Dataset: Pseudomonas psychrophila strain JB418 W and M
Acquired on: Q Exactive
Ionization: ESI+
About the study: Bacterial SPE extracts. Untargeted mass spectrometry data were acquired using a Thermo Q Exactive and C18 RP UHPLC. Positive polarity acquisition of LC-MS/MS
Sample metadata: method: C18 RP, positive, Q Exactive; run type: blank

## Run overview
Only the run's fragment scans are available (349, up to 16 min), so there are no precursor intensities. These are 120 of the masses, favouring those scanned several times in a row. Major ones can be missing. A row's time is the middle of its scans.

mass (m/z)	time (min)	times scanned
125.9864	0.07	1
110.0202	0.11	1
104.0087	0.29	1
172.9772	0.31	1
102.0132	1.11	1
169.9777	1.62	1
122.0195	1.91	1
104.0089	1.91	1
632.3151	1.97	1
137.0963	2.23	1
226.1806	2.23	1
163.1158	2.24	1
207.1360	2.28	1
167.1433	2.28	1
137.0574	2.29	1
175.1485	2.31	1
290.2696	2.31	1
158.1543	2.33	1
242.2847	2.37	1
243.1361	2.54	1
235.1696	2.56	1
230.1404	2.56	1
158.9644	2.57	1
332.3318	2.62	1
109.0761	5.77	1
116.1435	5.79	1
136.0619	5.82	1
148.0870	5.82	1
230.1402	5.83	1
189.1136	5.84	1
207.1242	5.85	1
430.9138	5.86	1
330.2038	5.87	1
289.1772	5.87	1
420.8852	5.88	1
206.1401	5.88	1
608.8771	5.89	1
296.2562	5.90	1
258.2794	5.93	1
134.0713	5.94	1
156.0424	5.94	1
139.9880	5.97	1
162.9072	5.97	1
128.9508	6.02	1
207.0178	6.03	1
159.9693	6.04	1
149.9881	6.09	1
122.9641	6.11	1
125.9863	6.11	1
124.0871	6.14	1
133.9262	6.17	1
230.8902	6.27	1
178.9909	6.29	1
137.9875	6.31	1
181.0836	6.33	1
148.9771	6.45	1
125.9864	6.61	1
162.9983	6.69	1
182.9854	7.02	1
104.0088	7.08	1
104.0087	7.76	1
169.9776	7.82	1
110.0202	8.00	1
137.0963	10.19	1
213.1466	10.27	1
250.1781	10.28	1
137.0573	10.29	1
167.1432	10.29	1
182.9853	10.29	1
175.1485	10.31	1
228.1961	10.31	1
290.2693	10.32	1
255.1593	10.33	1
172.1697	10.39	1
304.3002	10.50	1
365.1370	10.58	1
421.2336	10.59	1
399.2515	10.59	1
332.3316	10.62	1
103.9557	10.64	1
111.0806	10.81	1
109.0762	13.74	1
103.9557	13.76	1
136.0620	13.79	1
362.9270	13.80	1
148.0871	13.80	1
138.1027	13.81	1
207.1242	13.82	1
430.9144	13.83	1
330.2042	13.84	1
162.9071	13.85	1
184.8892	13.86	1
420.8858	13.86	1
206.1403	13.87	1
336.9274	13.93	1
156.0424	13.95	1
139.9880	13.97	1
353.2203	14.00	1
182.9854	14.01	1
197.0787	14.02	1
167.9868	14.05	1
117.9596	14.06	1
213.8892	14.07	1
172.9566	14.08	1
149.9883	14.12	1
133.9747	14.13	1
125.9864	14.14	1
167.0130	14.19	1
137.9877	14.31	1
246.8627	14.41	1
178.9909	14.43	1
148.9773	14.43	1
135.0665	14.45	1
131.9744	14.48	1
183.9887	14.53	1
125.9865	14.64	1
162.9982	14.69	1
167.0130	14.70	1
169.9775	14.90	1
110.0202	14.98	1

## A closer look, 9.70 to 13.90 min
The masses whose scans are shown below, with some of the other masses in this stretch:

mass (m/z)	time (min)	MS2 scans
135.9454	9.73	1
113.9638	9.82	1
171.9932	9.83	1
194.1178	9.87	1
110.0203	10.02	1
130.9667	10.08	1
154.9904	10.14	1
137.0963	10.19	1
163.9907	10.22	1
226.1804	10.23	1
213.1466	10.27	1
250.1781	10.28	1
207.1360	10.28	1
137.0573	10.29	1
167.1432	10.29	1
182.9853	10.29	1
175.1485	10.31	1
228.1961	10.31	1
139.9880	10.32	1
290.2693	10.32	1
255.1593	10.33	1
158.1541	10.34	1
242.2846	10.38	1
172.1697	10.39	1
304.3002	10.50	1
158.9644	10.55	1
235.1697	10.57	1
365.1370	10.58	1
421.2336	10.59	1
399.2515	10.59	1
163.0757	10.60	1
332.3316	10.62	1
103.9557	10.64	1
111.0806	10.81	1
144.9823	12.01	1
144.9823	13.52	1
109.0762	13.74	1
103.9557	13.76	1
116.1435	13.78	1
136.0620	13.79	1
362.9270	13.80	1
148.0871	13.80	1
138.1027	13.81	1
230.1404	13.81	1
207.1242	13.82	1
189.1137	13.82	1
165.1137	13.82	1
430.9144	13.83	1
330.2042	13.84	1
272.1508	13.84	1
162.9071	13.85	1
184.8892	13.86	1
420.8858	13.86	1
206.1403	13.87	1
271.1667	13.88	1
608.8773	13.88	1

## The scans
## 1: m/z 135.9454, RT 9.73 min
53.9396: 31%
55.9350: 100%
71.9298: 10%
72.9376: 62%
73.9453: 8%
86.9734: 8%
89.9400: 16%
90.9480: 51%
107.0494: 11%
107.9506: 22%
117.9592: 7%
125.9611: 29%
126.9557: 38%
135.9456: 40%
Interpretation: Likely inorganic or metal-containing ion.

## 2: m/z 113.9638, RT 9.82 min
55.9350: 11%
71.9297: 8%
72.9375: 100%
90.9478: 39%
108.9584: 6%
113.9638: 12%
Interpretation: Likely inorganic or metal-containing ion.

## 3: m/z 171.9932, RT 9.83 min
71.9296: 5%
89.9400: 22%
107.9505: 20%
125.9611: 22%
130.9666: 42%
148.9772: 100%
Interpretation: Likely inorganic or metal-containing ion.

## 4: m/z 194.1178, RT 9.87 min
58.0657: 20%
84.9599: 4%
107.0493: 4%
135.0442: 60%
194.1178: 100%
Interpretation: [M]+ of C11H16NO2; best candidate, uncertain: (4-carboxyphenyl)methyl-trimethylazanium, C[N+](C)(C)Cc1ccc(C(=O)O)cc1.
Fragment ions: m/z 58.0657 C3H8N+ | m/z 107.0493 C7H7O+ loss of C4H9NO | m/z 135.0442 C8H7O2+ loss of C3H9N | m/z 194.1178 precursor
Structure candidates for C11H16NO2 [M]+, most likely first: (4-carboxyphenyl)methyl-trimethylazanium, C[N+](C)(C)Cc1ccc(C(=O)O)cc1 (0.57) | (3-carboxyphenyl)methyl-trimethylazanium, C[N+](C)(C)Cc1cccc(C(=O)O)c1 (0.06) | something else (0.37)

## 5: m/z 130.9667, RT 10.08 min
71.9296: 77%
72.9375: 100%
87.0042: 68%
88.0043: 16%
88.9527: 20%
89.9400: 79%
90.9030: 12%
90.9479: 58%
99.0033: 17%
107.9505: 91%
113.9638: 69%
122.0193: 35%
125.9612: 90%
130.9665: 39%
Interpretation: Probably not a sample metabolite as such: iron adduct ion, FeC2H5NO2+.

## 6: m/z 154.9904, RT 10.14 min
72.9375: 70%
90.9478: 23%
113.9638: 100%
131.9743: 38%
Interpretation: Likely inorganic or metal-containing ion.

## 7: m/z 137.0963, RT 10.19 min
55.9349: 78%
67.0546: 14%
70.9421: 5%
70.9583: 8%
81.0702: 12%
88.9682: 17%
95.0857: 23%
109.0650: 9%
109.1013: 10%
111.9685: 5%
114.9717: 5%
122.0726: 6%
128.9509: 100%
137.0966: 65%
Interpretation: Tentative composition C9H13O+. Some main peaks are unassigned, so the spectrum may be mixed.

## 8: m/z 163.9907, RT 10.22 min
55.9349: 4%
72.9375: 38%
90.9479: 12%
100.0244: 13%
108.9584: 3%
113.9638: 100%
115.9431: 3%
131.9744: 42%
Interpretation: Likely inorganic or metal-containing ion.

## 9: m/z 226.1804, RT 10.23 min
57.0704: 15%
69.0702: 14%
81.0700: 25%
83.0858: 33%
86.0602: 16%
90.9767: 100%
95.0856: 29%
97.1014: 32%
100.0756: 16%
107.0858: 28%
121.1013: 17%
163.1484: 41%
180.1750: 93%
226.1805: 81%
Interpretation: Tentative composition C13H24NO2+.
Fragment ions: m/z 57.0704 C4H9+ | m/z 69.0702 C5H9+ | m/z 81.0700 C6H9+ | m/z 83.0858 C6H11+ | m/z 86.0602 C4H8NO+ | m/z 95.0856 C7H11+ | m/z 97.1014 C7H13+ | m/z 100.0756 C5H10NO+ | m/z 107.0858 C8H11+ | m/z 121.1013 C9H13+ | m/z 163.1484 C12H19+ loss of CH5NO2 | m/z 180.1750 C12H22N+ loss of CH2O2 | m/z 226.1805 precursor

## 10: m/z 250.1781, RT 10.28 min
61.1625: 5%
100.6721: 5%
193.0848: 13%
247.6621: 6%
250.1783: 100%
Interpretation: The ion is C13H25NNaO2+. Another ion of the same compound would help confirm this.

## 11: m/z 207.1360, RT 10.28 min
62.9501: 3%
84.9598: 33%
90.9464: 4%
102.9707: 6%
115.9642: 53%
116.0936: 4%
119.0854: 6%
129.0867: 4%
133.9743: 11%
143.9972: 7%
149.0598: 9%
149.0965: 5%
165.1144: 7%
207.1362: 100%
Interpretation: Formula: undetermined. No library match.

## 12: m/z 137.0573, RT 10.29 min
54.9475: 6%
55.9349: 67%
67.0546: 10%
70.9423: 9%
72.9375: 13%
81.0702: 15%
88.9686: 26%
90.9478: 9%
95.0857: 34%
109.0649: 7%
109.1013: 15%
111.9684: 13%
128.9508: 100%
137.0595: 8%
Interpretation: Formula: undetermined. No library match.

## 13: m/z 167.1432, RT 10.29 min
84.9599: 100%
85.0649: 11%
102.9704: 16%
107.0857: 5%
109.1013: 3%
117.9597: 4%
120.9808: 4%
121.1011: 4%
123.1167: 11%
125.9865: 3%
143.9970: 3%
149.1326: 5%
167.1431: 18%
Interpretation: The ion is C11H19O+. Some main peaks are unassigned, so the spectrum may be mixed.

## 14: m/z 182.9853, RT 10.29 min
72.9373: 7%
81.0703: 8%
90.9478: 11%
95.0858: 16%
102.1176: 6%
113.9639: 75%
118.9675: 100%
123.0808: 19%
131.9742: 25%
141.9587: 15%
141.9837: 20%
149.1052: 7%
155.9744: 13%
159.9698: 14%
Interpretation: Likely inorganic or metal-containing ion.

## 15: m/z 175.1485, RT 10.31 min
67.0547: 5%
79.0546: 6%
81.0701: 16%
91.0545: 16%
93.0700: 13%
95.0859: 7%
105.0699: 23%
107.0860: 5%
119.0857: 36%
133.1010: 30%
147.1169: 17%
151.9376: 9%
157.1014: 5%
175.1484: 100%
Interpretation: The ion is C13H19+. May be an in-source fragment.
Fragment ions: m/z 67.0547 C5H7+ | m/z 79.0546 C6H7+ loss of C7H12 | m/z 81.0701 C6H9+ loss of C7H10 | m/z 91.0545 C7H7+ loss of C6H12 | m/z 93.0700 C7H9+ loss of C6H10 | m/z 95.0859 C7H11+ loss of C6H8 | m/z 105.0699 C8H9+ loss of C5H10 | m/z 107.0860 C8H11+ loss of C5H8 | m/z 119.0857 C9H11+ loss of C4H8 | m/z 133.1010 C10H13+ loss of C3H6 | m/z 147.1169 C11H15+ loss of C2H4 | m/z 175.1484 precursor

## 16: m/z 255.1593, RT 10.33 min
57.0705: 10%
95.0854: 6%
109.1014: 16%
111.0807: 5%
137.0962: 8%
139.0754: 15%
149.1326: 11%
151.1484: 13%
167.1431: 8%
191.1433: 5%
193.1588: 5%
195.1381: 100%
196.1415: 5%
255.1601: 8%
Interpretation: The ion is C14H23O4+.
Fragment ions: m/z 57.0705 C4H9+ | m/z 95.0854 C7H11+ | m/z 109.1014 C8H13+ | m/z 111.0807 C7H11O+ | m/z 137.0962 C9H13O+ | m/z 139.0754 C8H11O2+ | m/z 149.1326 C11H17+ | m/z 151.1484 C11H19+ | m/z 167.1431 C11H19O+ loss of C3H4O3 | m/z 191.1433 C13H19O+ loss of CH2O2 + H2O | m/z 193.1588 C13H21O+ loss of CH2O3 | m/z 195.1381 C12H19O2+ loss of C2H4O2 | m/z 255.1601 precursor

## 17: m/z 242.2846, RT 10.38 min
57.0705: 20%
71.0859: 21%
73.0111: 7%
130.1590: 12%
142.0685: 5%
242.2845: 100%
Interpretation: The ion is C16H36N+. Class: Organonitrogen compounds.
Fragment ions: m/z 57.0705 C4H9+ | m/z 71.0859 C5H11+ | m/z 130.1590 C8H20N+ | m/z 242.2845 precursor

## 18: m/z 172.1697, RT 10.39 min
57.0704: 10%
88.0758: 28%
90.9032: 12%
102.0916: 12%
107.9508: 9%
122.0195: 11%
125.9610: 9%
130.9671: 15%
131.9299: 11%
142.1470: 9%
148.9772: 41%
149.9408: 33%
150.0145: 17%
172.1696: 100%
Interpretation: C10H22NO+; most likely C10H21NO as [M+H]+. No structure assigned.

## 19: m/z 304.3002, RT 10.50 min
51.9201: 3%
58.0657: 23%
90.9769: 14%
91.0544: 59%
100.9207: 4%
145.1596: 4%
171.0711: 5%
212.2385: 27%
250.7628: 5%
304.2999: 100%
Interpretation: Benzododecinium, CCCCCCCCCCCC[N+](C)(C)Cc1ccccc1 or a close isomer (C21H38N, [M]+). Class: Benzene and substituted derivatives.
Fragment ions: m/z 58.0657 C3H8N+ | m/z 91.0544 C7H7+ | m/z 212.2385 C14H30N+ loss of C7H8 | m/z 304.2999 precursor

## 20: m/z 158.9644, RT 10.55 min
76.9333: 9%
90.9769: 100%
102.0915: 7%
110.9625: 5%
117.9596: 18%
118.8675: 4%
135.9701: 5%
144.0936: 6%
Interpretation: Likely salt cluster ion.

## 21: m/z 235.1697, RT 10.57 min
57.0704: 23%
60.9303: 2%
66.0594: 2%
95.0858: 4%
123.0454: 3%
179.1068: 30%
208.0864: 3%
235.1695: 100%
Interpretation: [M+H]+ of C15H22O2; a weak lead is 3,5-Ditert-butyl-4-hydroxybenzaldehyde, CC(C)(C)c1cc(C=O)cc(C(C)(C)C)c1O or something close to it.
Fragment ions: m/z 57.0704 C4H9+ | m/z 95.0858 C7H11+ | m/z 179.1068 C11H15O2+ loss of C4H8 | m/z 235.1695 precursor
Structure candidates for C15H22O2 [M+H]+, most likely first: 3,5-Ditert-butyl-4-hydroxybenzaldehyde, CC(C)(C)c1cc(C=O)cc(C(C)(C)C)c1O (0.44) | 3,5-Di-tert-butylsalicylaldehyde, CC(C)(C)c1cc(C=O)c(O)c(C(C)(C)C)c1 (0.06) | something else (0.50)

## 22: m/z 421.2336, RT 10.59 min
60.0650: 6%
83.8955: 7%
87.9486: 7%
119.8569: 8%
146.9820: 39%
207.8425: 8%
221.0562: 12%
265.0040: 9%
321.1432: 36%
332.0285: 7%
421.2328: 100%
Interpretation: [M+Na]+ of C18H39O7P; best candidate, uncertain: Tri(butoxyethyl)phosphate, CCCCOCCOP(=O)(OCCOCCCC)OCCOCCCC. Class: Organic phosphoric acids and derivatives.
Fragment ions: m/z 146.9820 C2H5NaO4P+ | m/z 321.1432 C12H27NaO6P+ | m/z 421.2328 precursor
Structure candidates for C18H39O7P [M+Na]+, most likely first: Tri(butoxyethyl)phosphate, CCCCOCCOP(=O)(OCCOCCCC)OCCOCCCC (0.72) | something else (0.28)

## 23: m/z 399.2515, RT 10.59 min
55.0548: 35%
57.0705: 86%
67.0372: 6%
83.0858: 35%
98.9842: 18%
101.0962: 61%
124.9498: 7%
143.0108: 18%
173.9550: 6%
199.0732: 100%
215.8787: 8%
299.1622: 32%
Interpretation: Comes out with scan 22, and the two masses fit one molecule, C18H39O7P, as [M+Na]+ there and [M+H]+ here. Best structure, with high confidence: Tri(butoxyethyl)phosphate, CCCCOCCOP(=O)(OCCOCCCC)OCCOCCCC (C18H39O7P, [M+H]+). Class: Organic phosphoric acids and derivatives.
Fragment ions: m/z 55.0548 C4H7+ | m/z 57.0705 C4H9+ from *CCCC | m/z 83.0858 C6H11+ | m/z 98.9842 H4O4P+ | m/z 101.0962 C6H13O+ from *CCOCCCC | m/z 143.0108 C2H8O5P+ | m/z 199.0732 C6H16O5P+ | m/z 299.1622 C12H28O6P+ from *OP(=O)(OCCOCCCC)OCCOCCCC
Structure candidates for C18H39O7P [M+H]+, most likely first: Tri(butoxyethyl)phosphate, CCCCOCCOP(=O)(OCCOCCCC)OCCOCCCC (0.97) | something else (0.03)

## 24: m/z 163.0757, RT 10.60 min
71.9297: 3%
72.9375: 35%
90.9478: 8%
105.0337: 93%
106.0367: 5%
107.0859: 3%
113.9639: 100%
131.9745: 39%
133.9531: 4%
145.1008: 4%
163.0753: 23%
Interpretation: The ion is C10H11O2+. Some main peaks are unassigned, so the spectrum may be mixed.

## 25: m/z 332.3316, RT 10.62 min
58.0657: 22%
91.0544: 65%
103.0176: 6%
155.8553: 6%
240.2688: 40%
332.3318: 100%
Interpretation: Benzyl-dimethyl-tetradecylammonium, CCCCCCCCCCCCCC[N+](C)(C)Cc1ccccc1 or a close isomer (C23H42N, [M]+). Class: Benzene and substituted derivatives.
Fragment ions: m/z 58.0657 C3H8N+ | m/z 91.0544 C7H7+ | m/z 240.2688 C16H34N+ loss of C7H8 | m/z 332.3318 precursor
Structure candidates for C23H42N [M]+, most likely first: Benzyl-dimethyl-tetradecylammonium, CCCCCCCCCCCCCC[N+](C)(C)Cc1ccccc1 (0.48) | something else (0.52)

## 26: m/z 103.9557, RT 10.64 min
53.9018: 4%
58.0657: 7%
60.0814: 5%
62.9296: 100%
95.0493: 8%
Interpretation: Formula: undetermined. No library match.

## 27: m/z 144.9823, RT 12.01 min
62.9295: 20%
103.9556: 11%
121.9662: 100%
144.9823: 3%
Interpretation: Likely inorganic or metal-containing ion.

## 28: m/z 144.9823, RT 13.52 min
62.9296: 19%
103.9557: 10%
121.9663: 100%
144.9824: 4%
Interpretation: Likely inorganic or metal-containing ion.

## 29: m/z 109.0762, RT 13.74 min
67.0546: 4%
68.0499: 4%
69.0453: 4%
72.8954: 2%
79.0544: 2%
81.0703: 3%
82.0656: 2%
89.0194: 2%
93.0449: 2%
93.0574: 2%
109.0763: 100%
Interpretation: The ion is C6H9N2+.
Fragment ions: m/z 67.0546 C5H7+ loss of CH2N2 | m/z 68.0499 C4H6N+ loss of C2H3N | m/z 69.0453 C3H5N2+ loss of C3H4 | m/z 82.0656 C5H8N+ loss of HCN | m/z 93.0449 C5H5N2+ loss of CH4 | m/z 93.0574 C6H7N+• | m/z 109.0763 precursor

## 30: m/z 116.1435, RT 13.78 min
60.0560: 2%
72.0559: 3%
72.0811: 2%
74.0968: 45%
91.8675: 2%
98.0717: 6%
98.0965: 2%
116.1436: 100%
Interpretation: C7H18N+; most likely C7H17N as [M+H]+. No structure assigned. Class: Organonitrogen compounds.
Fragment ions: m/z 72.0811 C4H10N+ loss of C3H8 | m/z 74.0968 C4H12N+ loss of C3H6 | m/z 116.1436 precursor

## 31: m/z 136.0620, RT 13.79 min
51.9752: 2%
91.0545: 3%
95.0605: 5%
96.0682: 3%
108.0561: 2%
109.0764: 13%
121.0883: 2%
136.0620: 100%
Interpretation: The ion is C5H6N5+.

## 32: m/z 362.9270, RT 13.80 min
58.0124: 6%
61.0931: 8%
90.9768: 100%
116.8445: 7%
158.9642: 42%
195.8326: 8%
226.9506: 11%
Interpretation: Likely salt cluster ion.

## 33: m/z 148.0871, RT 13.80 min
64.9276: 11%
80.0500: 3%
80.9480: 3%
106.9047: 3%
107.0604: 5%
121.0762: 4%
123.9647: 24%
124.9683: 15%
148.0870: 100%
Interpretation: Tentative composition C8H10N3+.

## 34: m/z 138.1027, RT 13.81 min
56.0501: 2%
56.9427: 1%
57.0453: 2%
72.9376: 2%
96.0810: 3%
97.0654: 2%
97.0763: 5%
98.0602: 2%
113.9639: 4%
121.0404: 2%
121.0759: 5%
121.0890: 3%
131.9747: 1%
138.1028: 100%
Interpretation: The ion is C7H12N3+.
Fragment ions: m/z 56.0501 C3H6N+ loss of C4H6N2 | m/z 57.0453 C2H5N2+ loss of C5H7N | m/z 96.0810 C6H10N+ loss of CH2N2 | m/z 97.0763 C5H9N2+ loss of C2H3N | m/z 121.0759 C7H9N2+ loss of NH3 | m/z 138.1028 precursor

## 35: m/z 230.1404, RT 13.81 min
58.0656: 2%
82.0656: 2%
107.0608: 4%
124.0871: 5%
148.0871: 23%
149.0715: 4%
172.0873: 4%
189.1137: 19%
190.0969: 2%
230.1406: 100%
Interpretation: The ion is C12H16N5+. Class: Diazines.
Fragment ions: m/z 58.0656 C3H8N+ | m/z 82.0656 C5H8N+ | m/z 107.0608 C6H7N2+ | m/z 124.0871 C6H10N3+ | m/z 148.0871 C8H10N3+ loss of C4H6N2 | m/z 172.0873 C10H10N3+ loss of C2H6N2 | m/z 189.1137 C10H13N4+ loss of C2H3N | m/z 230.1406 precursor

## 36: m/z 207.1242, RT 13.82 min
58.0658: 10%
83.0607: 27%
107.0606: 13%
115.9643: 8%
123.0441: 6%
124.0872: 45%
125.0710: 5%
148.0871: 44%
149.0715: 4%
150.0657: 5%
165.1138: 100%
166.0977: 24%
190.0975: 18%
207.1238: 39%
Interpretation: The ion is C10H15N4O+.
Fragment ions: m/z 58.0658 C3H8N+ | m/z 83.0607 C4H7N2+ | m/z 107.0606 C6H7N2+ | m/z 124.0872 C6H10N3+ loss of C4H5NO | m/z 125.0710 C6H9N2O+ loss of C4H6N2 | m/z 148.0871 C8H10N3+ loss of C2H5NO | m/z 150.0657 C7H8N3O+ loss of C3H7N | m/z 165.1138 C8H13N4+ loss of C2H2O | m/z 166.0977 C8H12N3O+ loss of C2H3N | m/z 190.0975 C10H12N3O+ loss of NH3 | m/z 207.1238 precursor

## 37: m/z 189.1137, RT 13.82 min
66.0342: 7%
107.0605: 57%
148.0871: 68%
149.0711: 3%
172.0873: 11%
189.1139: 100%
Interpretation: The ion is C10H13N4+. May be an in-source fragment.
Fragment ions: m/z 66.0342 C4H4N+ | m/z 107.0605 C6H7N2+ loss of C4H6N2 | m/z 148.0871 C8H10N3+ loss of C2H3N | m/z 172.0873 C10H10N3+ loss of NH3 | m/z 189.1139 precursor

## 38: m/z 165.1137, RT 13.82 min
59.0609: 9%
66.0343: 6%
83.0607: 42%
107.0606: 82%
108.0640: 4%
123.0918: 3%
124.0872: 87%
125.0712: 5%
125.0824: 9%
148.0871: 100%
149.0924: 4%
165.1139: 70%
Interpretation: The ion is C8H13N4+.
Fragment ions: m/z 59.0609 C2H7N2+ | m/z 66.0343 C4H4N+ loss of C4H9N3 | m/z 83.0607 C4H7N2+ loss of C4H6N2 | m/z 107.0606 C6H7N2+ loss of C2H6N2 | m/z 124.0872 C6H10N3+ loss of C2H3N | m/z 125.0824 C5H9N4+ loss of C3H4 | m/z 148.0871 C8H10N3+ loss of NH3 | m/z 165.1139 precursor

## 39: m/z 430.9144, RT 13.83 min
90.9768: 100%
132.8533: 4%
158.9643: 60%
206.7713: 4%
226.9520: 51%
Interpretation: Likely salt cluster ion.

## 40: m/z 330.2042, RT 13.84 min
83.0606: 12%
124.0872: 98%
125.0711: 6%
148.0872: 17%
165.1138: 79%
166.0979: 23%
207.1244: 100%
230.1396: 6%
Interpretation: Formula: undetermined. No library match.

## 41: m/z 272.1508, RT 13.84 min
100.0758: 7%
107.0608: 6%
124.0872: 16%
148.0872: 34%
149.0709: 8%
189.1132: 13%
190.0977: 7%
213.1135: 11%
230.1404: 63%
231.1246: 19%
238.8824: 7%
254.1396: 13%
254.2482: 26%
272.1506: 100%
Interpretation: Losses from the precursor: H2O to 254.1396, C2H2O to 230.1404. Formula: undetermined. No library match.

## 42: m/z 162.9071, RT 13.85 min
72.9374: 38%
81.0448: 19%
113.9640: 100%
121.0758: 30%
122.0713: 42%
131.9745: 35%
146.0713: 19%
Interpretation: Likely inorganic or metal-containing ion.

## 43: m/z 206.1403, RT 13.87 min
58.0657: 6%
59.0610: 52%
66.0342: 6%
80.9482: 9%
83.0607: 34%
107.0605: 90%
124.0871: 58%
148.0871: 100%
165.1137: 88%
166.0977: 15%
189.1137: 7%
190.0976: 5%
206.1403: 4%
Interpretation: The ion is C10H16N5+.
Fragment ions: m/z 58.0657 C3H8N+ | m/z 59.0610 C2H7N2+ | m/z 66.0342 C4H4N+ | m/z 83.0607 C4H7N2+ | m/z 107.0605 C6H7N2+ loss of C4H9N3 | m/z 124.0871 C6H10N3+ loss of C4H6N2 | m/z 148.0871 C8H10N3+ loss of C2H6N2 | m/z 165.1137 C8H13N4+ loss of C2H3N | m/z 189.1137 C10H13N4+ loss of NH3 | m/z 206.1403 precursor

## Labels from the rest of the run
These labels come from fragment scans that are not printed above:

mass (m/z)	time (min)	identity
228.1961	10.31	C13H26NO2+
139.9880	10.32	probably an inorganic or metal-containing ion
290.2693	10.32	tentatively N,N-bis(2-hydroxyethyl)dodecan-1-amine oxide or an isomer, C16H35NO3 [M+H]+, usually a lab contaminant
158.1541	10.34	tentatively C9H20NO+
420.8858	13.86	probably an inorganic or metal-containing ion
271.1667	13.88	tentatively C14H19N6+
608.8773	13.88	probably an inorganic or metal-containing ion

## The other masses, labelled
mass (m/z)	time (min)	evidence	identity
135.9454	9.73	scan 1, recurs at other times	probably an inorganic or metal-containing ion (perhaps background, or a peak's tail)
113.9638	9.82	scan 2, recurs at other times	probably an inorganic or metal-containing ion (perhaps background, or a peak's tail)
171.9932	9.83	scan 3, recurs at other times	probably an inorganic or metal-containing ion (perhaps background, or a peak's tail)
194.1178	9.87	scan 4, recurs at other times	tentatively (4-carboxyphenyl)methyl-trimethylazanium, C11H16NO2 [M]+, usually a lab contaminant (perhaps background, or a peak's tail)
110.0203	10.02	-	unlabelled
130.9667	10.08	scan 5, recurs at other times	probably an iron adduct ion (perhaps background, or a peak's tail)
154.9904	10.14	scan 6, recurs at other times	probably an inorganic or metal-containing ion (perhaps background, or a peak's tail)
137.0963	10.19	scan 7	tentatively C9H13O+ (the spectrum may be mixed)
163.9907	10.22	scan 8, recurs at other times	probably an inorganic or metal-containing ion (perhaps background, or a peak's tail)
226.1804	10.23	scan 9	tentatively C13H24NO2+
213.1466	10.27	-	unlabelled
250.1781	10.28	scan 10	probably C13H25NNaO2+
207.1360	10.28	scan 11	unlabelled
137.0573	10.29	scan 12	unlabelled
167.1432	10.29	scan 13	probably C11H19O+ (the spectrum may be mixed)
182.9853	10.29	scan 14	probably an inorganic or metal-containing ion
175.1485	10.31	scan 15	C13H19+
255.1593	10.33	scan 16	C14H23O4+
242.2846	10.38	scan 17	C16H36N+
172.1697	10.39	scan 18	probably C10H21NO [M+H]+
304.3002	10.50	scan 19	Benzododecinium or an isomer, C21H38N [M]+, usually a lab contaminant
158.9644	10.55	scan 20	probably a salt cluster ion
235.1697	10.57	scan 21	tentatively 3,5-Ditert-butyl-4-hydroxybenzaldehyde or an isomer, C15H22O2 [M+H]+, usually a lab contaminant
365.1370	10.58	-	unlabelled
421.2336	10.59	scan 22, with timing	probably [M+Na]+ of the molecule that gives 399.2515 (Tri(butoxyethyl)phosphate), usually a lab contaminant
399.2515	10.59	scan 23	Tri(butoxyethyl)phosphate, C18H39O7P [M+H]+, usually a lab contaminant
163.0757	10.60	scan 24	probably C10H11O2+ (the spectrum may be mixed)
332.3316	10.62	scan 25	Benzyl-dimethyl-tetradecylammonium or an isomer, C23H42N [M]+, usually a lab contaminant
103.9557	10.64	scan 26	unlabelled
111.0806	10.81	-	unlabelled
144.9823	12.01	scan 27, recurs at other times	probably an inorganic or metal-containing ion (perhaps background, or a peak's tail)
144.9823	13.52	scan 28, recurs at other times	probably an inorganic or metal-containing ion (perhaps background, or a peak's tail)
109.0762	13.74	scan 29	C6H9N2+
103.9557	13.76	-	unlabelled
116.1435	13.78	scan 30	probably C7H17N [M+H]+
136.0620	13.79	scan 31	probably C5H6N5+
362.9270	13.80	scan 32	probably a salt cluster ion
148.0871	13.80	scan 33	tentatively C8H10N3+
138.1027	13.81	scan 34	C7H12N3+
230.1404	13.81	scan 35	C12H16N5+
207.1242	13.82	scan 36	C10H15N4O+
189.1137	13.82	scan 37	C10H13N4+
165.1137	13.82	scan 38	C8H13N4+
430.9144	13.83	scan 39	probably a salt cluster ion
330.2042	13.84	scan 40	unlabelled
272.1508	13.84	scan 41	unlabelled
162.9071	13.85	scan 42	probably an inorganic or metal-containing ion
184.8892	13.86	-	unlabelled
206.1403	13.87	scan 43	C10H16N5+

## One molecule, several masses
- At 10.59 min, 2 masses probably come from one molecule, Tri(butoxyethyl)phosphate (C18H39O7P), usually a lab contaminant: 399.2515 [M+H]+ and 421.2336 [M+Na]+.